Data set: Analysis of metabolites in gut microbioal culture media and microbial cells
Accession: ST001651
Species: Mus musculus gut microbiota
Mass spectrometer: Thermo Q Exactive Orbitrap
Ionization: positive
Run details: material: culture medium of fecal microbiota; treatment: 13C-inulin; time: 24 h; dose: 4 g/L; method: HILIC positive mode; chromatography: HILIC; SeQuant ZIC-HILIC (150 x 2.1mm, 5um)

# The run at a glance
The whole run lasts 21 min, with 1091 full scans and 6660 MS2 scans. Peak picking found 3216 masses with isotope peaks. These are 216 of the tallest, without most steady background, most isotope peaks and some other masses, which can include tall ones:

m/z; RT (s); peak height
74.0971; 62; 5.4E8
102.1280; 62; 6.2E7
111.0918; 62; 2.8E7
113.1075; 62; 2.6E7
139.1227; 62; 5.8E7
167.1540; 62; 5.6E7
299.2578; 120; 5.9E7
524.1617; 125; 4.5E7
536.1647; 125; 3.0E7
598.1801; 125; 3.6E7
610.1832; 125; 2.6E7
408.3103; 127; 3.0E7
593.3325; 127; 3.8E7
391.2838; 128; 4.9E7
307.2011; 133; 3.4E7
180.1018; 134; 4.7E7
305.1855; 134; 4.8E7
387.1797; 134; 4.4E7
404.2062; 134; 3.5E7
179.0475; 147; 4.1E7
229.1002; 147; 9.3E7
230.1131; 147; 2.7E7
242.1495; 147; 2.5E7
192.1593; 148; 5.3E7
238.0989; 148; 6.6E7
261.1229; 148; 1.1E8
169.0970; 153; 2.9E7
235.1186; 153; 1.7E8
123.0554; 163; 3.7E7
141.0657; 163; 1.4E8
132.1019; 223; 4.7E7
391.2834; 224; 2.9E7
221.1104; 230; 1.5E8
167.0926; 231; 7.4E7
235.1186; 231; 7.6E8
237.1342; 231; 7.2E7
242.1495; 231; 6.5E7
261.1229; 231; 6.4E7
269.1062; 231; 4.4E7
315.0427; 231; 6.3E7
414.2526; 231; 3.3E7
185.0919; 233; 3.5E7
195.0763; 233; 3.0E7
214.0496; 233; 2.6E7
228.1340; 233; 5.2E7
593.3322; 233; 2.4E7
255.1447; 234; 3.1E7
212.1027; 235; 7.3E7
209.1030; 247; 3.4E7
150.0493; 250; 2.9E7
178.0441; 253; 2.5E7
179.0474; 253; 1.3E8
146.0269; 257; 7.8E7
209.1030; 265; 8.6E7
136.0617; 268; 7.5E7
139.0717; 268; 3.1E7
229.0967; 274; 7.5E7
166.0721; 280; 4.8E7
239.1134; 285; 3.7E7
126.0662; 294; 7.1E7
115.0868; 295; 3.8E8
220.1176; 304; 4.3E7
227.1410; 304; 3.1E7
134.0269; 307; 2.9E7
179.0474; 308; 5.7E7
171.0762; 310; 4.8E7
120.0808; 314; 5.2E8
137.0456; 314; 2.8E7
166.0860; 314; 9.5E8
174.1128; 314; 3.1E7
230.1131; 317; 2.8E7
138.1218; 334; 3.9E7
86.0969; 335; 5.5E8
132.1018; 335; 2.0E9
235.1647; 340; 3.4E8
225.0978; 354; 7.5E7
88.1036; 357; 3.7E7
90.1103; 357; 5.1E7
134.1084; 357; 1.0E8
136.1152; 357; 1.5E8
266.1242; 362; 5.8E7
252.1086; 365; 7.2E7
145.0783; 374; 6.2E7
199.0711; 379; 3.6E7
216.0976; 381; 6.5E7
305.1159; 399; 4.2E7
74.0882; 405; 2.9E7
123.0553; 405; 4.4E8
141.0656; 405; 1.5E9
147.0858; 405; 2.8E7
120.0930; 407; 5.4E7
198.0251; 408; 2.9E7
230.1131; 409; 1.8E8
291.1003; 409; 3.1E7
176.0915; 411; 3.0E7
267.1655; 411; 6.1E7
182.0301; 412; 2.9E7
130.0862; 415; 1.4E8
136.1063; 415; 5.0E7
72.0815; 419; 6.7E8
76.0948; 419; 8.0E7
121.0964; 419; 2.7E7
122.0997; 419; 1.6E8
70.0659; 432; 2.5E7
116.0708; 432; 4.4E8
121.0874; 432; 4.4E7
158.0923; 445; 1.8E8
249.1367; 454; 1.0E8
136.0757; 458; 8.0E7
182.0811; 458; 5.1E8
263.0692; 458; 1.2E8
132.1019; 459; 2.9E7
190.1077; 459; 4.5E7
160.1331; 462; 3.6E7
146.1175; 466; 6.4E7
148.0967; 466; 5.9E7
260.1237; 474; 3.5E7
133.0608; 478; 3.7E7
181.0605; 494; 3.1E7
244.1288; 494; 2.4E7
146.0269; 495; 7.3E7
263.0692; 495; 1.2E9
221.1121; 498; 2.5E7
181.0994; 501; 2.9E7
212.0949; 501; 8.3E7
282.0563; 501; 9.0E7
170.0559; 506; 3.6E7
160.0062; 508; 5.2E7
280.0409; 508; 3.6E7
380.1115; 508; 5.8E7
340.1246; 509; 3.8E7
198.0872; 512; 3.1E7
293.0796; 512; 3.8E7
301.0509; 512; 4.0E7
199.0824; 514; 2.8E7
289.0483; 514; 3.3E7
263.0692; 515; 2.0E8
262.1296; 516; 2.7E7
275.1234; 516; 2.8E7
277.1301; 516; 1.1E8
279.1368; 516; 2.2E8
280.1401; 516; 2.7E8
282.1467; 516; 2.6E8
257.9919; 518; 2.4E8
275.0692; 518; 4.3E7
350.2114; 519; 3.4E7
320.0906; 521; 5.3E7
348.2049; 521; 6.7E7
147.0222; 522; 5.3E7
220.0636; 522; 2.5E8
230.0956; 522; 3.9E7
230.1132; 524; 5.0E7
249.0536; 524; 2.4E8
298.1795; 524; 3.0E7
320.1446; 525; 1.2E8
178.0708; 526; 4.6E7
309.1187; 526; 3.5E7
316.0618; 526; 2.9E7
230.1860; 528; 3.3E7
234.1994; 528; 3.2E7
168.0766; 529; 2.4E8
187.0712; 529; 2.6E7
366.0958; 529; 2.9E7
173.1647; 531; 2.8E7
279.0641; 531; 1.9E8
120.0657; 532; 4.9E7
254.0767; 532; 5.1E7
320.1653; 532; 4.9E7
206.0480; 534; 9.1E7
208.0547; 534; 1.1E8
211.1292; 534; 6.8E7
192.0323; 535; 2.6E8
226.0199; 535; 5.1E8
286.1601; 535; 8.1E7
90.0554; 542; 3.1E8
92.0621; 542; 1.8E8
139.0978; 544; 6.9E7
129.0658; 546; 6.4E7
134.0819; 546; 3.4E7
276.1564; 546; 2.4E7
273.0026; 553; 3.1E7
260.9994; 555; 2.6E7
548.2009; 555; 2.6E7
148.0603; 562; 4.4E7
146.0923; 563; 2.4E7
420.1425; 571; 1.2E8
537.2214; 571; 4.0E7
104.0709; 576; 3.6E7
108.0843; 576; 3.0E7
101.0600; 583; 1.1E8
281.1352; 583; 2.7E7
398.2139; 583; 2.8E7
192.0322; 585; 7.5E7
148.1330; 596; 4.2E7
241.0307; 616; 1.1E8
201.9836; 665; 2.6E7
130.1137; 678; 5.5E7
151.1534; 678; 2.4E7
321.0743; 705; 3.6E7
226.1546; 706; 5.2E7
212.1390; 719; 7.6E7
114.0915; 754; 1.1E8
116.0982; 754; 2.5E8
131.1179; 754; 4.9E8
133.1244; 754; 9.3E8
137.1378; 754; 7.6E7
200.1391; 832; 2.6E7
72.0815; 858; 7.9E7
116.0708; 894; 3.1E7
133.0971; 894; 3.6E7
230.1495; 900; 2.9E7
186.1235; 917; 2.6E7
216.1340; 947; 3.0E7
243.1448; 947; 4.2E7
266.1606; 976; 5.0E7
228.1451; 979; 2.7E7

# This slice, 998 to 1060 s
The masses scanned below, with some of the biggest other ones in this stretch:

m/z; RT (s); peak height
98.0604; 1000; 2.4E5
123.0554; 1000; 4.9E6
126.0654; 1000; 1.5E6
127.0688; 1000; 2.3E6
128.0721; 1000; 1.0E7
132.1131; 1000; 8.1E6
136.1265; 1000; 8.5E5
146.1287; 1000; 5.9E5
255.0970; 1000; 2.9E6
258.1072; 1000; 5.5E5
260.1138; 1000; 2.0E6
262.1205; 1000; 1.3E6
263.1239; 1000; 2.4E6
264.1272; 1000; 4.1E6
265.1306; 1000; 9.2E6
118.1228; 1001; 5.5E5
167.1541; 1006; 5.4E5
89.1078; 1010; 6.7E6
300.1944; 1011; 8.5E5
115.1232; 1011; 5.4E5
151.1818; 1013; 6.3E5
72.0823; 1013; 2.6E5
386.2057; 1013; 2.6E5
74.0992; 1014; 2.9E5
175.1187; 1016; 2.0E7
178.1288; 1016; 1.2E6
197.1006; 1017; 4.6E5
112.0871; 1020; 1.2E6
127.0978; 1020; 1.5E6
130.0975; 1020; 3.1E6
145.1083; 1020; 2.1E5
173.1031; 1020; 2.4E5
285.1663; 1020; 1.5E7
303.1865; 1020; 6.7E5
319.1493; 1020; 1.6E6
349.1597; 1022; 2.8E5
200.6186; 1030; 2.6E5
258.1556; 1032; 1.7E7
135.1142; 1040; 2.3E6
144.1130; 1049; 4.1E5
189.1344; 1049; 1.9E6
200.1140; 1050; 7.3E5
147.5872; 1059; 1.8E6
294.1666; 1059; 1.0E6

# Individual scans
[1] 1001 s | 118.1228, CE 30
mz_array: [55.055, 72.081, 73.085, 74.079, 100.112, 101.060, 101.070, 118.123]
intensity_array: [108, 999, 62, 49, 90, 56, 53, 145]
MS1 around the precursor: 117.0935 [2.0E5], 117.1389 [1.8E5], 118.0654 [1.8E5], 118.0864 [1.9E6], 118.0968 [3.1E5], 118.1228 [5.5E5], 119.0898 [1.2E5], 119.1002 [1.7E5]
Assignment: Likely formula C6H15NO ([M+H]+, ion C6H16NO+). A better scan would help confirm this. The spectrum may be mixed.
Ranked candidates for C6H15NO [M+H]+: N,N-Diethylethanolamine, CCN(CC)CCO (0.37) | other (0.63)
Peaks: 118.123: C6H16NO+ (precursor) | 100.112: C6H14N+ (H2O lost) | 72.081: C4H10N+ (C2H6O lost) | 55.055: C4H7+

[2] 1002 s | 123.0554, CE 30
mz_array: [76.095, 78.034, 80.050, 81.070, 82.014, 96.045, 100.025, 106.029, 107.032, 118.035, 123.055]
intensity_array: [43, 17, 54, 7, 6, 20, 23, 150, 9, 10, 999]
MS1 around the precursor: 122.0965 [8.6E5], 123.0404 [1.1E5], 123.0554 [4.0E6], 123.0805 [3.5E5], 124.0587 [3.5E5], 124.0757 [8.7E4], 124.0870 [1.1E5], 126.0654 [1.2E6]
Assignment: [M+H]+ of C6H6N2O, probably Nicotinamide, NC(=O)c1cccnc1.
Ranked candidates for C6H6N2O [M+H]+: Nicotinamide, NC(=O)c1cccnc1 (0.71) | 4H-pyridine-4-carboxamide, NC(=O)C1C=C=NC=C1 (0.09) | 2-amino-4-iminocyclohexa-2,5-dien-1-one, N=C1C=CC(=O)C(N)=C1 (0.06) | 3-amino-4-iminocyclohexa-2,5-dien-1-one, N=C1C=CC(=O)C=C1N (0.04) | other (0.10)
Peaks: 123.055: C6H7N2O+ (precursor) | 106.029: C6H4NO+ (NH3 lost) | 96.045: C5H6NO+ (HCN lost) | 80.050: C5H6N+ (HNCO lost) | 78.034: C5H4N+ (CH3NO lost)

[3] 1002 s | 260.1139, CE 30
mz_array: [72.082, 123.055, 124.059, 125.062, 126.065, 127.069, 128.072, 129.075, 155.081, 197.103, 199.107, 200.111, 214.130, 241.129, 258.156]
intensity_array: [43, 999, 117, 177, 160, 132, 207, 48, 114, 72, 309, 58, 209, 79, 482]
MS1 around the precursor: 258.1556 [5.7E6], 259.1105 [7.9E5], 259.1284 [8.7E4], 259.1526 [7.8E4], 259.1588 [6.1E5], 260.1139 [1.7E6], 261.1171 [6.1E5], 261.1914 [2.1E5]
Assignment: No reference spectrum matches. Formula: undetermined. Precursor loses C5H8O4 to 128.072. Low-mass fragments fit 123.055 C6H7N2O+.

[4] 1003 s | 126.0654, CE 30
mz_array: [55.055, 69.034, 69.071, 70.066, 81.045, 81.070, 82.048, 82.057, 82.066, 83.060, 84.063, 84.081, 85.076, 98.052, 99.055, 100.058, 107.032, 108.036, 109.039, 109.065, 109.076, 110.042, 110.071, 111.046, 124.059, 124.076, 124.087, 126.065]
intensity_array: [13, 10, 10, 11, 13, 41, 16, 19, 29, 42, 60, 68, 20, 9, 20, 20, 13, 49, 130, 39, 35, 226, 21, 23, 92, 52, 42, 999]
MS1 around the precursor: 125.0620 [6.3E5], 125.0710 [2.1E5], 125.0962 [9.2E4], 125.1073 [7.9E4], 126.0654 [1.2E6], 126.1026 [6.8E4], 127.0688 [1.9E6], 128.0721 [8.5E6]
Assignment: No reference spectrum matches. Formula: undetermined. Precursor loses NH3 to 109.039, HNCO to 83.060. Low-mass fragments fit 110.071 C5H8N3+, 99.055 C4H7N2O+, 83.060 C4H7N2+, 82.066 C5H8N+, 81.045 C4H5N2+.

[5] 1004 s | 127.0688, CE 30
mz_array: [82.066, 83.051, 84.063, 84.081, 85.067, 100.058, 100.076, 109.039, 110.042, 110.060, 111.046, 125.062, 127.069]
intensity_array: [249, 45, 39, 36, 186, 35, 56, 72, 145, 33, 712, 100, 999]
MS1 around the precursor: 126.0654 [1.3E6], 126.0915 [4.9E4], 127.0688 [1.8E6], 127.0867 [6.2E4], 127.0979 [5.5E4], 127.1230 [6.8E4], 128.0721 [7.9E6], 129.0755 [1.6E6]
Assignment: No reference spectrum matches. Formula: undetermined. Precursor loses NH3 to 110.042.

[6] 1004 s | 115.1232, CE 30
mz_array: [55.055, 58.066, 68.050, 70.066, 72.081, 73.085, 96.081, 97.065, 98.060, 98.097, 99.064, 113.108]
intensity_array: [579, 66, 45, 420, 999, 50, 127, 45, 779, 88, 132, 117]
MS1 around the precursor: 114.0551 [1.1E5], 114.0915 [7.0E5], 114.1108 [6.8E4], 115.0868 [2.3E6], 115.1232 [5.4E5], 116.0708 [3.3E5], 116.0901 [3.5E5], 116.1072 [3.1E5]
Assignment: The ion is C6H15N2+.
Peaks: 98.097: C6H12N+ (NH3 lost) | 72.081: C4H10N+ (C2H5N lost) | 70.066: C4H8N+ (C2H7N lost) | 58.066: C3H8N+ (C3H7N lost) | 55.055: C4H7+ (C2H8N2 lost)

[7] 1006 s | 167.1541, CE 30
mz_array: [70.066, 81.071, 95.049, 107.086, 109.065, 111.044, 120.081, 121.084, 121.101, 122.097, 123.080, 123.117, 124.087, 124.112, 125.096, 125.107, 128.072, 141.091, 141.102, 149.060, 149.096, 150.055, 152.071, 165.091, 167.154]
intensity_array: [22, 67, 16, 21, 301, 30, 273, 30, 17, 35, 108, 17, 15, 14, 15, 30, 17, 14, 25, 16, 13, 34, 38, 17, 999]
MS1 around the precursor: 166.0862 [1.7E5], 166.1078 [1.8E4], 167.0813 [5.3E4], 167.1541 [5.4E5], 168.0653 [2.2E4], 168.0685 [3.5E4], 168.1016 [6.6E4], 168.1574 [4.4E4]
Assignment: The ion is C10H19N2+. This ion alone may not settle the call.

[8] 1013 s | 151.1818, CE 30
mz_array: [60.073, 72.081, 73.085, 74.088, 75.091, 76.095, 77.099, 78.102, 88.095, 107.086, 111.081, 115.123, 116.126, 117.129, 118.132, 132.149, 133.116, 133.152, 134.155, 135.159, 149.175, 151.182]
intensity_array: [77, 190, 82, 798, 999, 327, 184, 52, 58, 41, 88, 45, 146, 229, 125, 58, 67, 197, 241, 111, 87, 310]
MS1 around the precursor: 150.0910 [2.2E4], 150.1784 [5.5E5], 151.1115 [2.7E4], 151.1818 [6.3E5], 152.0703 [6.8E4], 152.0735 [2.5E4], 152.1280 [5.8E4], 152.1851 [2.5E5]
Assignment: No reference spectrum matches. Formula: undetermined. Precursor loses NH3 to 134.155.

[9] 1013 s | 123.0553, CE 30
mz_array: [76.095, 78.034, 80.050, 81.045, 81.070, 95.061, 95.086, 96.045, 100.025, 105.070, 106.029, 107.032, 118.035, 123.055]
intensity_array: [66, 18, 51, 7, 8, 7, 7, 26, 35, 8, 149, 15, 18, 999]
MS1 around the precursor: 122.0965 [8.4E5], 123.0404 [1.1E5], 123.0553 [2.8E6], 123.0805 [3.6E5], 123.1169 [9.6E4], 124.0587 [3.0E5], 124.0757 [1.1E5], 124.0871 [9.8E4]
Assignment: [M+H]+ of C6H6N2O, probably Nicotinamide, NC(=O)c1cccnc1.
Ranked candidates for C6H6N2O [M+H]+: Nicotinamide, NC(=O)c1cccnc1 (0.72) | 4H-pyridine-4-carboxamide, NC(=O)C1C=C=NC=C1 (0.09) | 2-amino-4-iminocyclohexa-2,5-dien-1-one, N=C1C=CC(=O)C(N)=C1 (0.06) | 3-amino-4-iminocyclohexa-2,5-dien-1-one, N=C1C=CC(=O)C=C1N (0.04) | other (0.09)
Peaks: 123.055: C6H7N2O+ (precursor) | 106.029: C6H4NO+ (NH3 lost) | 96.045: C5H6NO+ (HCN lost) | 95.061: C5H7N2+ (CO lost) | 81.045: C4H5N2+ (C2H2O lost) | 80.050: C5H6N+ (HNCO lost) | 78.034: C5H4N+ (CH3NO lost)

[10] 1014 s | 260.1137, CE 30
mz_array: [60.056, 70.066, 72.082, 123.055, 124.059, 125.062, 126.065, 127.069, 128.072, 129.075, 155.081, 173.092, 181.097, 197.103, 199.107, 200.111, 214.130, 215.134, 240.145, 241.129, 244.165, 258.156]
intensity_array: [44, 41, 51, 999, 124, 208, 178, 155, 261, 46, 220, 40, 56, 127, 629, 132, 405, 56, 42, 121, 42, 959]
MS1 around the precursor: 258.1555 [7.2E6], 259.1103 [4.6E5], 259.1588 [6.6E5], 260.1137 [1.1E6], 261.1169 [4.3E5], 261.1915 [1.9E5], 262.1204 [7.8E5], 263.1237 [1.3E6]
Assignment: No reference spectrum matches. Formula: undetermined. Precursor loses C5H8O4 to 128.072. Low-mass fragments fit 123.055 C6H7N2O+, 72.082 C4H10N+.

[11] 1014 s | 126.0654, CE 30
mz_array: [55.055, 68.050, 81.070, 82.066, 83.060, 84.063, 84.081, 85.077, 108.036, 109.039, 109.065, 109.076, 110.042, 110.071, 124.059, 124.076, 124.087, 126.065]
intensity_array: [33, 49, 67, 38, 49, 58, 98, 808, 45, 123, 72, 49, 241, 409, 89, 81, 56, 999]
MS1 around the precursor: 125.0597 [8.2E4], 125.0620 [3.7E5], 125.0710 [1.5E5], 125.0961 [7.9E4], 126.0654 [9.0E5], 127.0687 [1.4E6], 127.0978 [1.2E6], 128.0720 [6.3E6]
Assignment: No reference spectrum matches. Formula: undetermined. Precursor loses NH3 to 109.039. Low-mass fragments fit 110.071 C5H8N3+, 83.060 C4H7N2+. Commonly read as 110.071 (histidine immonium), though other structures fit.

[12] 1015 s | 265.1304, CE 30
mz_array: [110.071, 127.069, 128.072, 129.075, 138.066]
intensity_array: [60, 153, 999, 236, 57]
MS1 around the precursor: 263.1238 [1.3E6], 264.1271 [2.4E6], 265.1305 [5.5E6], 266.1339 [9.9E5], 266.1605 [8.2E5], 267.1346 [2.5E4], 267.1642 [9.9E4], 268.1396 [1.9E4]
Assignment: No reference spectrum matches. Formula: undetermined. Low-mass fragments fit 138.066 C6H8N3O+, 110.071 C5H8N3+.

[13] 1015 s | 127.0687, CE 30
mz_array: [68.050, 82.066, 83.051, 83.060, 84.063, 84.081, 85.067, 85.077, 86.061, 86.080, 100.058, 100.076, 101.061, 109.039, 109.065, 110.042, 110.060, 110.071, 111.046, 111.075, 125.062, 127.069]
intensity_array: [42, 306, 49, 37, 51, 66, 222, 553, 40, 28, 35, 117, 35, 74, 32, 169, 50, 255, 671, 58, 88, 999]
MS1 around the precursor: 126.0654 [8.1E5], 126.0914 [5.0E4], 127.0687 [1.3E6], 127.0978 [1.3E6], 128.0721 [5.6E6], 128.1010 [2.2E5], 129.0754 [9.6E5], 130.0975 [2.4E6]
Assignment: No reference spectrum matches. Formula: undetermined. The spectrum may be mixed.

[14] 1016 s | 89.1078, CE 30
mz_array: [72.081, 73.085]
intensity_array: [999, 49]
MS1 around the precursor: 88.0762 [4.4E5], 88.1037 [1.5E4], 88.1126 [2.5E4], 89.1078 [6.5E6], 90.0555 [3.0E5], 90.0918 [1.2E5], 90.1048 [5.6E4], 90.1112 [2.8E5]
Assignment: Likely formula C4H12N2 ([M+H]+, ion C4H13N2+).
Ranked candidates for C4H12N2 [M+H]+: Putrescine, NCCCCN (0.16) | 1,1-Dimethylethylenediamine, CN(C)CCN (0.05) | N-Ethylethylenediamine, CCNCCN (0.03) | other (0.76)
Peaks: 72.081: C4H10N+ (NH3 lost)

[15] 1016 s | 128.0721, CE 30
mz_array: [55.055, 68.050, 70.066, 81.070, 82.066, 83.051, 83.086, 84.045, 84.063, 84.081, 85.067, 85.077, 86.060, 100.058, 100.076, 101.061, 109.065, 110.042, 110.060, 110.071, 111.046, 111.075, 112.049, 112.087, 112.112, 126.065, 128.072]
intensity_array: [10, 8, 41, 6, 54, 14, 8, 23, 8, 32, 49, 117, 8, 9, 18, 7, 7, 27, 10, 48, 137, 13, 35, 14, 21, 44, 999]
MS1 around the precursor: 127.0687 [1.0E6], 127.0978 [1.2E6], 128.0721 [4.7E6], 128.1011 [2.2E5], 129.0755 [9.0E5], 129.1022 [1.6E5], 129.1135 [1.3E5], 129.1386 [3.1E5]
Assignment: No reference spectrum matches. Formula: undetermined. Precursor loses NH3 to 111.046, HNCO to 85.067, CH2O2 to 82.066. Low-mass fragments fit 110.060 C6H8NO+, 100.076 C5H10NO+, 86.060 C4H8NO+, 84.081 C5H10N+, 84.045 C4H6NO+, 82.066 C5H8N+, 70.066 C4H8N+, 68.050 C4H6N+. Commonly read as 84.081 (lysine or pipecolate immonium), 84.045 (glutamate or glutamine fragment), 70.066 (proline immonium), though other structures fit.

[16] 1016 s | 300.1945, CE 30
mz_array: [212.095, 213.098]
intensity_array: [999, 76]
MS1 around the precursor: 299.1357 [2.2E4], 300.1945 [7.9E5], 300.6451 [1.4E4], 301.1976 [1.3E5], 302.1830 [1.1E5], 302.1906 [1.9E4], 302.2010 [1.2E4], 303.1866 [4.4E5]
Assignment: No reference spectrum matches. Formula: undetermined.

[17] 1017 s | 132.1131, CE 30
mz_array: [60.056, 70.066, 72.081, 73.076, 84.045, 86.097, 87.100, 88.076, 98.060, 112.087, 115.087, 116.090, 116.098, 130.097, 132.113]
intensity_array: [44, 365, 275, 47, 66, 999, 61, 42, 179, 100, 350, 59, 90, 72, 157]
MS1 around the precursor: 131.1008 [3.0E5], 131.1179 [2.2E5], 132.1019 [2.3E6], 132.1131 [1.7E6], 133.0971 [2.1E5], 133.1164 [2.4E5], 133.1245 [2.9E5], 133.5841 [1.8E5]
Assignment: Likely formula C5H13N3O ([M+H]+, ion C5H14N3O+). The spectrum may be mixed.

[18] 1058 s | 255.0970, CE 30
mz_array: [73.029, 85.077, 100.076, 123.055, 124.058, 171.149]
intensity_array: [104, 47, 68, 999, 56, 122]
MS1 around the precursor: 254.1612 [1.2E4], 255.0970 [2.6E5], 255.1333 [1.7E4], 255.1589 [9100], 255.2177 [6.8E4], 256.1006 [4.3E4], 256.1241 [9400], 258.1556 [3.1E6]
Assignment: [M]+ of C11H15N2O5, probably Nicotinamide riboside, NC(=O)c1ccc[n+](C2OC(CO)C(O)C2O)c1.
Ranked candidates for C11H15N2O5 [M]+: Nicotinamide riboside, NC(=O)c1ccc[n+](C2OC(CO)C(O)C2O)c1 (0.89) | other (0.11)
Peaks: 123.055: C6H7N2O+ | 100.076: C5H10NO+ | 85.077: C4H9N2+ | 73.029: C3H5O2+

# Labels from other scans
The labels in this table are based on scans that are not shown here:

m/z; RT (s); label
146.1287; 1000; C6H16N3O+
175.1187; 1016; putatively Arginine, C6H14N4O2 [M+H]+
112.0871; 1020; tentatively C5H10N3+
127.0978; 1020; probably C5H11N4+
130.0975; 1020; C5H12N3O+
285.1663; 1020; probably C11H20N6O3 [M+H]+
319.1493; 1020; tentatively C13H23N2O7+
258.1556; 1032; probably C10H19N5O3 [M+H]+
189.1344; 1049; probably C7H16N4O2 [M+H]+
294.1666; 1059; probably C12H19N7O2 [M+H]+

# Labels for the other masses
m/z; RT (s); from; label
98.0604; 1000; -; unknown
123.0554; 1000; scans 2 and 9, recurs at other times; likely Nicotinamide, C6H6N2O [M+H]+ (perhaps background, or a peak's tail)
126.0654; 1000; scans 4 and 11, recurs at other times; unknown (perhaps background, or a peak's tail)
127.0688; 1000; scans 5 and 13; unknown
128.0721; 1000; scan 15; unknown
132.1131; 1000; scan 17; probably C5H13N3O [M+H]+ (the spectrum may be mixed)
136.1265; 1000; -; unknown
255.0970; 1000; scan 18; likely Nicotinamide riboside, C11H15N2O5 [M]+
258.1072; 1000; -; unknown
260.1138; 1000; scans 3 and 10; unknown
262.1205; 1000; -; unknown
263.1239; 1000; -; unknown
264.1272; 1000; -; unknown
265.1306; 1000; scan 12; unknown
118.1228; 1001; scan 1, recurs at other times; probably C6H15NO [M+H]+ (the spectrum may be mixed) (perhaps background, or a peak's tail)
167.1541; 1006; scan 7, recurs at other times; probably C10H19N2+ (perhaps background, or a peak's tail)
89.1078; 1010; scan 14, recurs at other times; probably C4H12N2 [M+H]+ (perhaps background, or a peak's tail)
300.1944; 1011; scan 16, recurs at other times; unknown (perhaps background, or a peak's tail)
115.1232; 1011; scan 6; C6H15N2+
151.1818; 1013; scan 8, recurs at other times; unknown (perhaps background, or a peak's tail)
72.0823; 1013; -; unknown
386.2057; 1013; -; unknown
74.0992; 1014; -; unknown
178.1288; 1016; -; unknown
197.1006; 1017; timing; probably [M+Na]+ of the molecule that gives 175.1187 (putatively Arginine)
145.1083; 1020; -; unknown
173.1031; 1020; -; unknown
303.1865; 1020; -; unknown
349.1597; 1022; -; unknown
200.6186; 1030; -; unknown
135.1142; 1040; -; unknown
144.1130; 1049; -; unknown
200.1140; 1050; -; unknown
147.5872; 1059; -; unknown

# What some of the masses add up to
- At 1016 s, 2 masses probably come from one molecule, putatively Arginine (C6H14N4O2): 175.1187 [M+H]+ and 197.1006 [M+Na]+.